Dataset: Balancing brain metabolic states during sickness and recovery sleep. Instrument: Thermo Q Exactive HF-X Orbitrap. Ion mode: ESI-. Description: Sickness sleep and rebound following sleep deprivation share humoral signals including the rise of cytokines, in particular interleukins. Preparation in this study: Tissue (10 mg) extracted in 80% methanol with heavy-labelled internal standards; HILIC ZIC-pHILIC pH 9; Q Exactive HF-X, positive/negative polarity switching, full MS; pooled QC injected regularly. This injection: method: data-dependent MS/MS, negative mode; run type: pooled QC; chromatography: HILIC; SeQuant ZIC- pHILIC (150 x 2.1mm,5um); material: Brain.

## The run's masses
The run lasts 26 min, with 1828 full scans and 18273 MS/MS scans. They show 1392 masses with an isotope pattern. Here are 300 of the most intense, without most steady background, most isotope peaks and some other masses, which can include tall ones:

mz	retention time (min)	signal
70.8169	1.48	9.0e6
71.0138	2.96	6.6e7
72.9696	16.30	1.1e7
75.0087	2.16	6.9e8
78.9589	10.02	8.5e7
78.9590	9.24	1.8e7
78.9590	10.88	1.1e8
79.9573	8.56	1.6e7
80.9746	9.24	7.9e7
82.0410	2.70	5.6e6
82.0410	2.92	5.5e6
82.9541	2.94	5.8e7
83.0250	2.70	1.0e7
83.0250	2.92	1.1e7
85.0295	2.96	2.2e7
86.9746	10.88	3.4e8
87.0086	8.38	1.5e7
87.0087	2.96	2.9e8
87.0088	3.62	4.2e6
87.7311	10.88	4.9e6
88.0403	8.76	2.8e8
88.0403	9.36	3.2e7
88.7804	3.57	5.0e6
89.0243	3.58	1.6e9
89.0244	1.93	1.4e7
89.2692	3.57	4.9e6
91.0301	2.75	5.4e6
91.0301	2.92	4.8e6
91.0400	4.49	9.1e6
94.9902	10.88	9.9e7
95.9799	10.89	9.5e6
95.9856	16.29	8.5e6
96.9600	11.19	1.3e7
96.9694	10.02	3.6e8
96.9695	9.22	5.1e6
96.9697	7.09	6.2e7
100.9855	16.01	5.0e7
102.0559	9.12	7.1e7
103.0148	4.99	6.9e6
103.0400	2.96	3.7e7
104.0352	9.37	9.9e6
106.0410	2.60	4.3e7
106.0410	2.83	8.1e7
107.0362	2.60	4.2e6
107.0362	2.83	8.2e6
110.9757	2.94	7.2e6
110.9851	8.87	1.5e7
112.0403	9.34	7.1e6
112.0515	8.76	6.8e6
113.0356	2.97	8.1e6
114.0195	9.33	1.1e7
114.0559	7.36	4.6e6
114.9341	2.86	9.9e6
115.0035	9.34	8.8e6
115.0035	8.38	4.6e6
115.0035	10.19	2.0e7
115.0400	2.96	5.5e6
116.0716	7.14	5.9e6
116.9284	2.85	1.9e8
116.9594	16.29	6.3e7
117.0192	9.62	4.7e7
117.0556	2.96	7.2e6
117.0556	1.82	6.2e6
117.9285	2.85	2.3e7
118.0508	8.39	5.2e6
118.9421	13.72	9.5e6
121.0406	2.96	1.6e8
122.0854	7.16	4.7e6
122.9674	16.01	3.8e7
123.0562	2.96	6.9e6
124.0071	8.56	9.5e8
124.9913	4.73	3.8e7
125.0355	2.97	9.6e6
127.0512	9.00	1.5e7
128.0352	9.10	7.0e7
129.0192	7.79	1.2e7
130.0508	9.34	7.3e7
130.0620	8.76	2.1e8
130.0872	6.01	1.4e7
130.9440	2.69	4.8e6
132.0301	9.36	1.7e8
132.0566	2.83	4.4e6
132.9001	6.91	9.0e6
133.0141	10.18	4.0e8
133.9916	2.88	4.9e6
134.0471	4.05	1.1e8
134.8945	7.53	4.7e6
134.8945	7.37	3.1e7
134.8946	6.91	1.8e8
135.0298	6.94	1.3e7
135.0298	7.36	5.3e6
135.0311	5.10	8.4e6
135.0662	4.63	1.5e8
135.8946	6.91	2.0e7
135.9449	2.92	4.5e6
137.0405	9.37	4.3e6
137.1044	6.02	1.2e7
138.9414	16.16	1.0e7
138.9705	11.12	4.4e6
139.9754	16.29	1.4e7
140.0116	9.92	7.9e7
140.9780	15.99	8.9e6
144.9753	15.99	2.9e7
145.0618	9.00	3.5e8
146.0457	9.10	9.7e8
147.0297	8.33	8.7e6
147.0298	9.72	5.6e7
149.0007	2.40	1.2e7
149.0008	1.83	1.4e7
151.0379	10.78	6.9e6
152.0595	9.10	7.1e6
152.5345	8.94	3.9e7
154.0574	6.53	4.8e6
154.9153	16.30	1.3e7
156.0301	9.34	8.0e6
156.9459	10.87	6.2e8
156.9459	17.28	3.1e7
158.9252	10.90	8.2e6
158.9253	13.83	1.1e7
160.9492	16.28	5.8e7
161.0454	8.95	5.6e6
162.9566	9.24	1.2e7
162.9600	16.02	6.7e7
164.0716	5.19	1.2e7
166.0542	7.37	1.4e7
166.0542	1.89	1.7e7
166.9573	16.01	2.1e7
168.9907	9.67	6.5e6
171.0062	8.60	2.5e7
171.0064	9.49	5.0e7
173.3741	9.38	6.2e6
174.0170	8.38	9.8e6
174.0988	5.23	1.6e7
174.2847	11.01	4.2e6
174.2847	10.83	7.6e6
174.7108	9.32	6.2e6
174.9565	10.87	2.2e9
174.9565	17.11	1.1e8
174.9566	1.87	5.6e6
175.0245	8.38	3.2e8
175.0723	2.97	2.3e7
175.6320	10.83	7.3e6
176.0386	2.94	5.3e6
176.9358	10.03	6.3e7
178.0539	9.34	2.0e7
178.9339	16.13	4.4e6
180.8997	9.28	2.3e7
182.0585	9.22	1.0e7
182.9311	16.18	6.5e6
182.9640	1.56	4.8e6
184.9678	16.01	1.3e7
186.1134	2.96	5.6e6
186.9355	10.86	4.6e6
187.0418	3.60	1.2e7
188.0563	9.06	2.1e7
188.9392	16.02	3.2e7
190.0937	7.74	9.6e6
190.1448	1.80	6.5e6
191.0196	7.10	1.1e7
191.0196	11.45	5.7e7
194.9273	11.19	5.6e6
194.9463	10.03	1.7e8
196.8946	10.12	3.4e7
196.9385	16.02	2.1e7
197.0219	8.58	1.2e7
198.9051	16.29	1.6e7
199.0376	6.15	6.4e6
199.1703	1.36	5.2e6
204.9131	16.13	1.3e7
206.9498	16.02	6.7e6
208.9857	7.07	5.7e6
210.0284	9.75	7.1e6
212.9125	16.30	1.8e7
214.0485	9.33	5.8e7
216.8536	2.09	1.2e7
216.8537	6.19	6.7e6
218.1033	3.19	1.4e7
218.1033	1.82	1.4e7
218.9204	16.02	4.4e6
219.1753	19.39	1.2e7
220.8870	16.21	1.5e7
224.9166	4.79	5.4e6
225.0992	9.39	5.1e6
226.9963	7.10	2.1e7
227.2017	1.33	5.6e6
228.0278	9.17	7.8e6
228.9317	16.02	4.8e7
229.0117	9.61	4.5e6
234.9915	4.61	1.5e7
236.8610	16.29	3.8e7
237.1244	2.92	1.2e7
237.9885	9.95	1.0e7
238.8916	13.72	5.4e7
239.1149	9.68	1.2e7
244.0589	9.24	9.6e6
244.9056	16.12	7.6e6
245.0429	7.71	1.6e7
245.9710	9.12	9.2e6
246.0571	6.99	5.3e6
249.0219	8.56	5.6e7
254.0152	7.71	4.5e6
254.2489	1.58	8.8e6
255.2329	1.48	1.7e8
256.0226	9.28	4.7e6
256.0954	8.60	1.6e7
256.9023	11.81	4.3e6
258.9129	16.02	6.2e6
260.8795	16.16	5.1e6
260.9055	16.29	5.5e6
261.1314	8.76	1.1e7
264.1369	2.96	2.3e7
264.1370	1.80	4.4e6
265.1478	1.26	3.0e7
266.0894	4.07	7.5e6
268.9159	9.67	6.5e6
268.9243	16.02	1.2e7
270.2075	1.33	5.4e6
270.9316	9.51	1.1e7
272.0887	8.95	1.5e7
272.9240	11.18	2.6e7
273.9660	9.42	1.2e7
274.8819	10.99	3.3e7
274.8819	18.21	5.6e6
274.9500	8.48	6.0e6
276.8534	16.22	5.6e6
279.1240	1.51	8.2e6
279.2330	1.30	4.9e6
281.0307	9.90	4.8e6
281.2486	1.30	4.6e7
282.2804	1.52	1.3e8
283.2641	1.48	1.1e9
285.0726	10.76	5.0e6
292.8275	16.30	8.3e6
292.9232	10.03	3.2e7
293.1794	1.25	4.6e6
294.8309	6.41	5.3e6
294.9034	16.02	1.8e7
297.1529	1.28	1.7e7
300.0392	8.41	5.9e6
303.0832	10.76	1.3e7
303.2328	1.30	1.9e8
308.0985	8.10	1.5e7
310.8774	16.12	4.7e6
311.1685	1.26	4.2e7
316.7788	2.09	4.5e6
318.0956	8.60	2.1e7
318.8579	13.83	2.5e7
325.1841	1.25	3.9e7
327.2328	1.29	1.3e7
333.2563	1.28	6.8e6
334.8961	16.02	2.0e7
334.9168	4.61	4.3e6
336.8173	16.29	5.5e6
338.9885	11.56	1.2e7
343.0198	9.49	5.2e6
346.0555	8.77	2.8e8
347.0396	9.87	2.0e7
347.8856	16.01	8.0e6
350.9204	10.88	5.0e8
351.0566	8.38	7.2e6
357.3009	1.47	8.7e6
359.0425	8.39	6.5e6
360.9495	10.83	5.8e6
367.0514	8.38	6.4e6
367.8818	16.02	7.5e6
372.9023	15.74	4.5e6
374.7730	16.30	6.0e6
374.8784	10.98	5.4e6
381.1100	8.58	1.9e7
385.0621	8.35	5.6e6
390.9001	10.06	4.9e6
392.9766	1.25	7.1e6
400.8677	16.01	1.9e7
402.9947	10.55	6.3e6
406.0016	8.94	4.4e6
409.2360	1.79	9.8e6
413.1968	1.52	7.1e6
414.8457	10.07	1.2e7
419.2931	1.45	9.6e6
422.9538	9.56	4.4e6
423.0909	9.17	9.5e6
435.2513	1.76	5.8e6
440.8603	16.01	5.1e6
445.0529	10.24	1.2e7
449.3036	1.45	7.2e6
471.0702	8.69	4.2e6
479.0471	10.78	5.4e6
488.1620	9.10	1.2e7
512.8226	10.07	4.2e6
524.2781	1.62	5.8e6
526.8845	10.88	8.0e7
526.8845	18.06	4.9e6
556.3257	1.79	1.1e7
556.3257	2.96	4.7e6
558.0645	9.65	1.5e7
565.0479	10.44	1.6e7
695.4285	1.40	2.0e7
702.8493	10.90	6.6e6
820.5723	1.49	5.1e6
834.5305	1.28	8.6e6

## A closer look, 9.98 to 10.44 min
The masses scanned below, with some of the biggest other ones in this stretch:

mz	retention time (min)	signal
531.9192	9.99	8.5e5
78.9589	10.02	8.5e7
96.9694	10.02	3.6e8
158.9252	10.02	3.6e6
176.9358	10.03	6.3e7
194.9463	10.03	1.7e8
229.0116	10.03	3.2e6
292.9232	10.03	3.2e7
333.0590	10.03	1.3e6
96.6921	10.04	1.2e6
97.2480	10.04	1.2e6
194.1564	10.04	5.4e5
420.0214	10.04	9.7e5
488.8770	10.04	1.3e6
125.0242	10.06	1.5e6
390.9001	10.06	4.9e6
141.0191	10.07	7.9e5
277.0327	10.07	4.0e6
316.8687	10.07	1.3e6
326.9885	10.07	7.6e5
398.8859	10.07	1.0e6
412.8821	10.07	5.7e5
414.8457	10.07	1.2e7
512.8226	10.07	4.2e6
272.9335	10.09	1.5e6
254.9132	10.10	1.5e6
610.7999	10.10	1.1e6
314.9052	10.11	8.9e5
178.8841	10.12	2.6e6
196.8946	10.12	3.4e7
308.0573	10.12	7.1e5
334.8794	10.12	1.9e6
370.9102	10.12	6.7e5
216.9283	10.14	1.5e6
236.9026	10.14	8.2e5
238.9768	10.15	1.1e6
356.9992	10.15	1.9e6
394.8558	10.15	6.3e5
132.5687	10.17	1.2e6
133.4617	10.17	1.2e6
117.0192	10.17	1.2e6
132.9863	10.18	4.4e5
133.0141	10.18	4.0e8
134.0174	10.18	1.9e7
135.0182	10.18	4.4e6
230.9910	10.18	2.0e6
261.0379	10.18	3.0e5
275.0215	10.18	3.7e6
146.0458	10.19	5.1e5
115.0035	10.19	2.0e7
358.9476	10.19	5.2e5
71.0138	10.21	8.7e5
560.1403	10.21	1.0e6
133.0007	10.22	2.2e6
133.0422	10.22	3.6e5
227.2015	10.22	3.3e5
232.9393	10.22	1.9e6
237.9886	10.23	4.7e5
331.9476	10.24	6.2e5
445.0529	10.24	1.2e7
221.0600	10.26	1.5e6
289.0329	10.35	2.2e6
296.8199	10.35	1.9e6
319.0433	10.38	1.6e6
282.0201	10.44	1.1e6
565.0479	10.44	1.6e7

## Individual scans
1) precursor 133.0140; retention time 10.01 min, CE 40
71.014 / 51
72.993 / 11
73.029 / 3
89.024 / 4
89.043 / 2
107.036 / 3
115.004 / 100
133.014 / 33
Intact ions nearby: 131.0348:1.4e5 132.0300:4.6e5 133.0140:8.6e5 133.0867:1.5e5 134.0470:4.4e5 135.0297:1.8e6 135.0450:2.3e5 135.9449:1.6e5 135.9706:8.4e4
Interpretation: Ion formula C4H5O5-; adduct and structure open. Estimated probability 1.00.
Peaks: 133.014 C4H5O5- (precursor) | 115.004 C4H3O4- (loss of H2O) | 72.993 C2HO3- (loss of C2H4O2) | 71.014 C3H3O2- (loss of CH2O3)

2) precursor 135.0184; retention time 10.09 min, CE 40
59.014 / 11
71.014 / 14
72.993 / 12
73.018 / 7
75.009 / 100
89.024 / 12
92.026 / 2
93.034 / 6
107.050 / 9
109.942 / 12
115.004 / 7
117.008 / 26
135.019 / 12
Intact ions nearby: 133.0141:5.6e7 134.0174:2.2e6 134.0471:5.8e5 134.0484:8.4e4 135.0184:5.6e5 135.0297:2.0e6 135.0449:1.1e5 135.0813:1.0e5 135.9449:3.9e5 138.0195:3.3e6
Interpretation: Formula: undetermined. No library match. The spectrum may be mixed.

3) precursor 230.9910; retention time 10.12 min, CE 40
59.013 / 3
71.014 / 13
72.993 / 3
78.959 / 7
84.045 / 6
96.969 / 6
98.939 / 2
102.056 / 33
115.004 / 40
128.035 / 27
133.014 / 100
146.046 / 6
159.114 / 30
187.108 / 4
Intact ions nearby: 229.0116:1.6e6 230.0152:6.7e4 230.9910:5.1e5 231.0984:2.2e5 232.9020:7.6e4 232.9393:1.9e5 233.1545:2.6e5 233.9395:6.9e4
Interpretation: Ion formula C4H8O9P-; adduct and structure open. This scan alone may not settle the call. Estimated probability 0.92.
Peaks: 133.014 C4H5O5- (loss of H3PO4) | 115.004 C4H3O4- | 96.969 H2O4P- | 78.959 O3P- | 71.014 C3H3O2-

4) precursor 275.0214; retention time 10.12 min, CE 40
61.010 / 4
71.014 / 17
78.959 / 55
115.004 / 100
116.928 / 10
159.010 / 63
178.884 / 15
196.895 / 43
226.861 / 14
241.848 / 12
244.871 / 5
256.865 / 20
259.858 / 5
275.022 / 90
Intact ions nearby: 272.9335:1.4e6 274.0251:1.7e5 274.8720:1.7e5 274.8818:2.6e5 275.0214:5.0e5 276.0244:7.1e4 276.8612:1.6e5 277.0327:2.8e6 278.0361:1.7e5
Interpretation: Likely inorganic or metal-containing ion. Estimated probability 0.80.

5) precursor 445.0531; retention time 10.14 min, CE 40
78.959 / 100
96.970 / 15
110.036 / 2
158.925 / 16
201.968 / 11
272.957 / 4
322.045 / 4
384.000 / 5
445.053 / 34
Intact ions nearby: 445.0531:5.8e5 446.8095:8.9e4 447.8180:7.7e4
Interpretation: Neutral formula C11H20N4O11P2 ([M-H]-); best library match Cdp-ethanolamine, SMILES NCCOP(=O)(O)OP(=O)(O)OCC1OC(n2ccc(N)nc2=O)C(O)C1O. Stereochemistry is not determined.
Peaks: 445.053 C11H19N4O11P2- (precursor) | 384.000 C9H12N3O10P2- (*P(=O)(O)OP(=O)(O)OCC1OC(n2ccc(N)nc2=O)C(O)C1O) | 322.045 C9H13N3O8P- (*OP(=O)(O)OCC1OC(n2ccc(N)nc2=O)C(O)C1O) | 272.957 C5H7O9P2- | 201.968 C2H6NO6P2- | 110.036 C4H4N3O- (*n1ccc(N)nc1=O) | 96.970 H2O4P- dihydrogen phosphate | 78.959 O3P- metaphosphate

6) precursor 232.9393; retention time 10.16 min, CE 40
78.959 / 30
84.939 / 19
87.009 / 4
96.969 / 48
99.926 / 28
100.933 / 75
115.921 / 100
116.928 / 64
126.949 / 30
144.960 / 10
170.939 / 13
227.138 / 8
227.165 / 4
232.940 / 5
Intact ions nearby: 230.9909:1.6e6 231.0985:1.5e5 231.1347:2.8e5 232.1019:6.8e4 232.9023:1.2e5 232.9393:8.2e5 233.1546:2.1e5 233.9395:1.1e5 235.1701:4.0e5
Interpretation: Likely inorganic or metal-containing ion. Estimated probability 0.80.

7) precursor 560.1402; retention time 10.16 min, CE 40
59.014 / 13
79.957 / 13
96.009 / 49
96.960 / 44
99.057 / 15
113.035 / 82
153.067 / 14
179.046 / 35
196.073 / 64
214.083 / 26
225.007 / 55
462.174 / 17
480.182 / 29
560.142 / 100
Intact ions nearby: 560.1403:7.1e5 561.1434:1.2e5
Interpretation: Tentative formulas, best first: C18H30N3O15S-, score 0.33. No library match.

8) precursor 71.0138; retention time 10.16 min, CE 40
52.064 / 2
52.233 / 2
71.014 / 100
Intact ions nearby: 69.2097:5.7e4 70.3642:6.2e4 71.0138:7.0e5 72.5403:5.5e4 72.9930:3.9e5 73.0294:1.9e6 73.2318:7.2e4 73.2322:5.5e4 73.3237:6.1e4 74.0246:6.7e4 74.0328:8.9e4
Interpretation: Tentative composition C3H3O2-. This scan alone may not settle the call.

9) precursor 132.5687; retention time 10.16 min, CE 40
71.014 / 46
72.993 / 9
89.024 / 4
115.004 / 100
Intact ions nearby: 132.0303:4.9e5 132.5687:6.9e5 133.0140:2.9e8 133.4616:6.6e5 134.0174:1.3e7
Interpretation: Formula: undetermined. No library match. The spectrum may be mixed.

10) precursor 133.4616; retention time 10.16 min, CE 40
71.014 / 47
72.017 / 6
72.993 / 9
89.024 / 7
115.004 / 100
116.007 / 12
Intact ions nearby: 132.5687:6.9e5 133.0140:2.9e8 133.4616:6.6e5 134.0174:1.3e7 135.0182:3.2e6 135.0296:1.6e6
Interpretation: Formula: undetermined. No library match. The spectrum may be mixed.

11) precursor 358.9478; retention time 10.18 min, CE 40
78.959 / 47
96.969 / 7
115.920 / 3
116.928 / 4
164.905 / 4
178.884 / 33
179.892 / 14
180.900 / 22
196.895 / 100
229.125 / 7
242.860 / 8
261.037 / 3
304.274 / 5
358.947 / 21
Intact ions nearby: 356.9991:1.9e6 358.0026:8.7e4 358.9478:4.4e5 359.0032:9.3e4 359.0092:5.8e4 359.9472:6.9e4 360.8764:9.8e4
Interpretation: Likely inorganic or metal-containing ion. Estimated probability 0.80.

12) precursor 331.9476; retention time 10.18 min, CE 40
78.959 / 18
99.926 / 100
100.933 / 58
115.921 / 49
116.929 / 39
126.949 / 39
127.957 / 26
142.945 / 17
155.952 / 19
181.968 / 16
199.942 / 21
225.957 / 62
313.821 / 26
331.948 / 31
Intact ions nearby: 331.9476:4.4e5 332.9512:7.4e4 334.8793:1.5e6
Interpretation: Likely inorganic or metal-containing ion. Estimated probability 0.80.

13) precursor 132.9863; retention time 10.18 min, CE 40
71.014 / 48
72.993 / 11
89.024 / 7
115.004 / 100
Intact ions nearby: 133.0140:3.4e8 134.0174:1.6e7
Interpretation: Formula: undetermined. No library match. The spectrum may be mixed.

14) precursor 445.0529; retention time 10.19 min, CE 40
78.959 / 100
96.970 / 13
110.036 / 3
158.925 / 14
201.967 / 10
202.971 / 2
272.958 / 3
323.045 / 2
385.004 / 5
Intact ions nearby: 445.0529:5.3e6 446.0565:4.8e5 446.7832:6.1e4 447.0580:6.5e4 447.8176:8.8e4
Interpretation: Putatively Cdp-ethanolamine (C11H20N4O11P2, [M-H]-): NCCOP(=O)(O)OP(=O)(O)OCC1OC(n2ccc(N)nc2=O)C(O)C1O.
Peaks: 272.958 C5H7O9P2- | 201.967 C2H6NO6P2- | 110.036 C4H4N3O- (*n1ccc(N)nc1=O) | 96.970 H2O4P- dihydrogen phosphate | 78.959 O3P- metaphosphate

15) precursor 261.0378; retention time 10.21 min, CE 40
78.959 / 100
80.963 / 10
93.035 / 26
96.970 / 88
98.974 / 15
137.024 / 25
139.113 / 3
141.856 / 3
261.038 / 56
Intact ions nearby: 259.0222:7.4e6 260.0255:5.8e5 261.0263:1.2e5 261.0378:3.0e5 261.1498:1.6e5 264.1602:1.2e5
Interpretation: [M-H]- of C6H15O9P; best candidate, uncertain: Sorbitol-6-phosphate, O=P(O)(O)OCC(O)C(O)C(O)C(O)CO. Estimated probability 0.61. Likely class: Organic phosphoric acids and derivatives.
Peaks: 261.038 C6H14O9P- (precursor) | 96.970 H2O4P- | 93.035 C6H5O- | 78.959 O3P-
Chance of each structure for C6H15O9P [M-H]-: Sorbitol-6-phosphate, O=P(O)(O)OCC(O)C(O)C(O)C(O)CO, p=0.61 | glucitol 3-phosphate, O=P(O)(O)OC(C(O)CO)C(O)C(O)CO, p=0.05 | [(2R,3S,4R,5R)-1,2,3,4,5,6-hexahydroxyhexyl]phosphonic acid, O=P(O)(O)C(O)C(O)C(O)C(O)C(O)CO, p=0.03 | other, p=0.31

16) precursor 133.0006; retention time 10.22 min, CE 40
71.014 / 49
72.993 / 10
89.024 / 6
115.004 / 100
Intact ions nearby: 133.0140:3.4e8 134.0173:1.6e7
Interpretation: Formula: undetermined. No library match. The spectrum may be mixed.

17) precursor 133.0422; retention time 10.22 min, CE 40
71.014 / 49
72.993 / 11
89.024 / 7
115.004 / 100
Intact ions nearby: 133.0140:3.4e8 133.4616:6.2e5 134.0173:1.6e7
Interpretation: Formula: undetermined. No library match. The spectrum may be mixed.

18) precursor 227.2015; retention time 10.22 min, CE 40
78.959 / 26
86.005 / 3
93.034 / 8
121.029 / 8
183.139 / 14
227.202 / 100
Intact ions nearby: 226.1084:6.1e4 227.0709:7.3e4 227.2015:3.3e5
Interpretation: C14H27O2-; most likely C14H28O2 as [M-H]-. No structure assigned.

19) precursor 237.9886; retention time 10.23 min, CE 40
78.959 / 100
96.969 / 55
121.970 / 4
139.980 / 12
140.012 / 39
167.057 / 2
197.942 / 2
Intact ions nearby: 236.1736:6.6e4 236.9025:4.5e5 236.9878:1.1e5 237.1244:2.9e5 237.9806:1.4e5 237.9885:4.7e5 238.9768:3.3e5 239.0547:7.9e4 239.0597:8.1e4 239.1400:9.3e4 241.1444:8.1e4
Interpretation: Likely inorganic or metal-containing ion. Estimated probability 0.80.

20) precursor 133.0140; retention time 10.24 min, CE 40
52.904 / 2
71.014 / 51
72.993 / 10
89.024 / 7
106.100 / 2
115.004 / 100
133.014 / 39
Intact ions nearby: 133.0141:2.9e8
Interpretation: Ion formula C4H5O5-; adduct and structure open. Estimated probability 1.00. Likely class: Hydroxy acids and derivatives.
Peaks: 133.014 C4H5O5- (precursor) | 115.004 C4H3O4- (loss of H2O) | 89.024 C3H5O3- (loss of CO2) | 72.993 C2HO3- (loss of C2H4O2) | 71.014 C3H3O2- (loss of CH2O3)

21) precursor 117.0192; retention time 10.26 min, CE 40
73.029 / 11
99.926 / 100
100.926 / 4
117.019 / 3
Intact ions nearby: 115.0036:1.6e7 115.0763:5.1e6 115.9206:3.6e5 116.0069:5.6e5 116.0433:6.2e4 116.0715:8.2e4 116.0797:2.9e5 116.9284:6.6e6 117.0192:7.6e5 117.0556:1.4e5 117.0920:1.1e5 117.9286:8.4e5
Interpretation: Ion formula C4H5O4-; adduct and structure open. The spectrum may be mixed.

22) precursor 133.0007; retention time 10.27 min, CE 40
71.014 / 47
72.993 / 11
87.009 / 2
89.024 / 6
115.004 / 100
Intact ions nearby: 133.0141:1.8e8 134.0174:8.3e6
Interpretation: Formula: undetermined. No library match. The spectrum may be mixed.

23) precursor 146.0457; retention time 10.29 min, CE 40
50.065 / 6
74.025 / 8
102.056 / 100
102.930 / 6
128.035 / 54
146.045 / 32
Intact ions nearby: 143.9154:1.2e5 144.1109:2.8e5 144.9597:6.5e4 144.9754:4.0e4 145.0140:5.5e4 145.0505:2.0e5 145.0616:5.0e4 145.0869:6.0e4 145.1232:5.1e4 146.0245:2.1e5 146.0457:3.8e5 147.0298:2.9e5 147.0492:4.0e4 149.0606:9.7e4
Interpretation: Ion formula C5H8NO4-; adduct and structure open. Estimated probability 1.00. Likely class: Carboxylic acids and derivatives.
Peaks: 146.045 C5H8NO4- (precursor) | 128.035 C5H6NO3- (loss of H2O) | 102.056 C4H8NO2- (loss of CO2) | 74.025 C2H4NO2- (loss of C3H4O2)

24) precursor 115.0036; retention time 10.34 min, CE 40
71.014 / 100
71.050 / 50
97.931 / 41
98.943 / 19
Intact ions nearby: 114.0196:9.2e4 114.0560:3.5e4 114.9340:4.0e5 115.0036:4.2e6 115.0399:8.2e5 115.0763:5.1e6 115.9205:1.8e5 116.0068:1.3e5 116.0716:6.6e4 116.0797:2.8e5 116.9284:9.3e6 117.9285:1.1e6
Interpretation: This mass peaks at the same time as that of scan 1, whose fragments include this mass, so it may be a piece broken off in the ion source. Without that clue: C4H3O4-; most likely C4H4O4 as [M-H]-. No structure assigned. The spectrum may be mixed.

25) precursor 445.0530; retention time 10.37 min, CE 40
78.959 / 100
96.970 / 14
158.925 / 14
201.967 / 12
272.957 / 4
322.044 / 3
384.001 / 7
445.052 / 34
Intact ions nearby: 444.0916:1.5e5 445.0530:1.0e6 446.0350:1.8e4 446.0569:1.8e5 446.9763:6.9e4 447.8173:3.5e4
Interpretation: C11H20N4O11P2, seen as [M-H]-. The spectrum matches Cdp-ethanolamine, NCCOP(=O)(O)OP(=O)(O)OCC1OC(n2ccc(N)nc2=O)C(O)C1O (MSI level 2). Regioisomers cannot be ruled out by MS2. Class: Pyrimidine nucleotides.
Peaks: 445.052 C11H19N4O11P2- (precursor) | 384.001 C9H12N3O10P2- (*P(=O)(O)OP(=O)(O)OCC1OC(n2ccc(N)nc2=O)C(O)C1O) | 322.044 C9H13N3O8P- (*OP(=O)(O)OCC1OC(n2ccc(N)nc2=O)C(O)C1O) | 272.957 C5H7O9P2- | 201.967 C2H6NO6P2- | 96.970 H2O4P- dihydrogen phosphate | 78.959 O3P- metaphosphate

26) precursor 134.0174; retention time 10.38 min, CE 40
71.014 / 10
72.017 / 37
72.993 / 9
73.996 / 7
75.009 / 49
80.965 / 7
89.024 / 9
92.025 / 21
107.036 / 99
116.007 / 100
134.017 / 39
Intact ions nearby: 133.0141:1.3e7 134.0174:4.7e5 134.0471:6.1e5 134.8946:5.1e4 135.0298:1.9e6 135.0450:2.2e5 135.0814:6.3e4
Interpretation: Ion formula C4H5O5-; adduct and structure open. The selected precursor is its M+1 isotope peak. The spectrum may be mixed.

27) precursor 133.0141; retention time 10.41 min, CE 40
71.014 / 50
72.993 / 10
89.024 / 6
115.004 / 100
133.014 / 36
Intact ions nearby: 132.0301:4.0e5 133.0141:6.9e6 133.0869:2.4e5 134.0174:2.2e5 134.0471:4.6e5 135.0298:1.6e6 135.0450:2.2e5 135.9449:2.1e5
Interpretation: C4H5O5-; most likely C4H6O5 as [M-H]-. No structure assigned. Estimated probability 1.00. Likely class: Hydroxy acids and derivatives.
Peaks: 133.014 C4H5O5- (precursor) | 115.004 C4H3O4- (loss of H2O) | 89.024 C3H5O3- (loss of CO2) | 72.993 C2HO3- (loss of C2H4O2) | 71.014 C3H3O2- (loss of CH2O3)
Chance of each structure for C4H6O5 [M-H]-: Malic acid, O=C(O)CC(O)C(=O)O, p=0.45 | 2,3-dihydroxy-4-oxobutanoic acid, O=CC(O)C(O)C(=O)O, p=0.03 | other, p=0.52

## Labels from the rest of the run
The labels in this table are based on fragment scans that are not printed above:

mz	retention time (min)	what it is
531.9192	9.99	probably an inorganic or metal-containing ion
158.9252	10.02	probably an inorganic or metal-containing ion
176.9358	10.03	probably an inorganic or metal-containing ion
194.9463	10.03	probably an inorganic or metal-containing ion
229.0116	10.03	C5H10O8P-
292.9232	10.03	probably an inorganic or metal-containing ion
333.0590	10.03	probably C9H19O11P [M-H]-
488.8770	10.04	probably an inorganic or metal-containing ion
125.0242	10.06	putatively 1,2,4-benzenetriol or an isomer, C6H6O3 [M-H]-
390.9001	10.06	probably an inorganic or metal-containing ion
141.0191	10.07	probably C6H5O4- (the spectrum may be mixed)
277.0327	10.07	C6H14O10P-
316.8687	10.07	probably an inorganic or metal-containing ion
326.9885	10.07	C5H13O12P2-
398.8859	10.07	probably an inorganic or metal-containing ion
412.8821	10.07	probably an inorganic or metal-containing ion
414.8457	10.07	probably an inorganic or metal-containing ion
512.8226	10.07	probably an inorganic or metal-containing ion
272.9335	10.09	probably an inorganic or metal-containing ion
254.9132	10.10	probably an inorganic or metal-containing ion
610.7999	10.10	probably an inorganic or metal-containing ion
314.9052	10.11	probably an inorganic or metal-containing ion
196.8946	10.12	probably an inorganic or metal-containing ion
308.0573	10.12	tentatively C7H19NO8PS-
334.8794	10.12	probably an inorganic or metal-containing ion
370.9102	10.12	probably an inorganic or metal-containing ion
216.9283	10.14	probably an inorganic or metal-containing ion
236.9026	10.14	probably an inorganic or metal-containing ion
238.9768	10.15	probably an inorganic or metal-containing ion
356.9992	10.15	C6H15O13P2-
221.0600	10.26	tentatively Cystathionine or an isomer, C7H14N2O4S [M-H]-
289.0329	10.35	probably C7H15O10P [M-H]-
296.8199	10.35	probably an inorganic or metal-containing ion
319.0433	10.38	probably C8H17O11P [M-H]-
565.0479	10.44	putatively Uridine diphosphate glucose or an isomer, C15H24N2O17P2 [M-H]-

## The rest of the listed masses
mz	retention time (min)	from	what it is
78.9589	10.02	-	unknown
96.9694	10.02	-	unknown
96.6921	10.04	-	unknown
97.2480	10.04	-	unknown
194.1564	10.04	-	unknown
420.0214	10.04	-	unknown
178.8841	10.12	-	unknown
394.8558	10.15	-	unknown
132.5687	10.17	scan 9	unknown
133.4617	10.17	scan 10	unknown
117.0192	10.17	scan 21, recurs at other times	probably C4H5O4- (the spectrum may be mixed) (perhaps background, or a peak's tail)
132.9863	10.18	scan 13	unknown
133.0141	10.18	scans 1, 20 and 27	probably C4H6O5 [M-H]-
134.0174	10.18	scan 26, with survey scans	probably an isotope peak of 133.0141
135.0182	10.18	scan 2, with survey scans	probably an isotope peak of 133.0141
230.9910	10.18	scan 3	probably C4H8O9P-
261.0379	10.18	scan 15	tentatively Sorbitol-6-phosphate, C6H15O9P [M-H]-
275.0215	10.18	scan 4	probably an inorganic or metal-containing ion
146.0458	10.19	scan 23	C5H8NO4-
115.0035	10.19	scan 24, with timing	C4H3O4-, probably an in-source fragment of the molecule that gives 133.0141 (C4H6O5)
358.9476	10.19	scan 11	probably an inorganic or metal-containing ion
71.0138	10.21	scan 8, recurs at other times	tentatively C3H3O2- (perhaps background, or a peak's tail)
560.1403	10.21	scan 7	unknown
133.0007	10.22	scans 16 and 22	unknown
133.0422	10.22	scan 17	unknown
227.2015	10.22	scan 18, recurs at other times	probably C14H28O2 [M-H]- (perhaps background, or a peak's tail)
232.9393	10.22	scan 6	probably an inorganic or metal-containing ion
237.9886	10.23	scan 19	probably an inorganic or metal-containing ion
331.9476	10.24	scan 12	probably an inorganic or metal-containing ion
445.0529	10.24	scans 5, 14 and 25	putatively Cdp-ethanolamine, C11H20N4O11P2 [M-H]-
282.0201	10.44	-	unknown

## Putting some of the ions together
- At 10.18 min, 2 masses probably come from one molecule, C4H6O5: 133.0141 [M-H]- and 115.0035 fragment.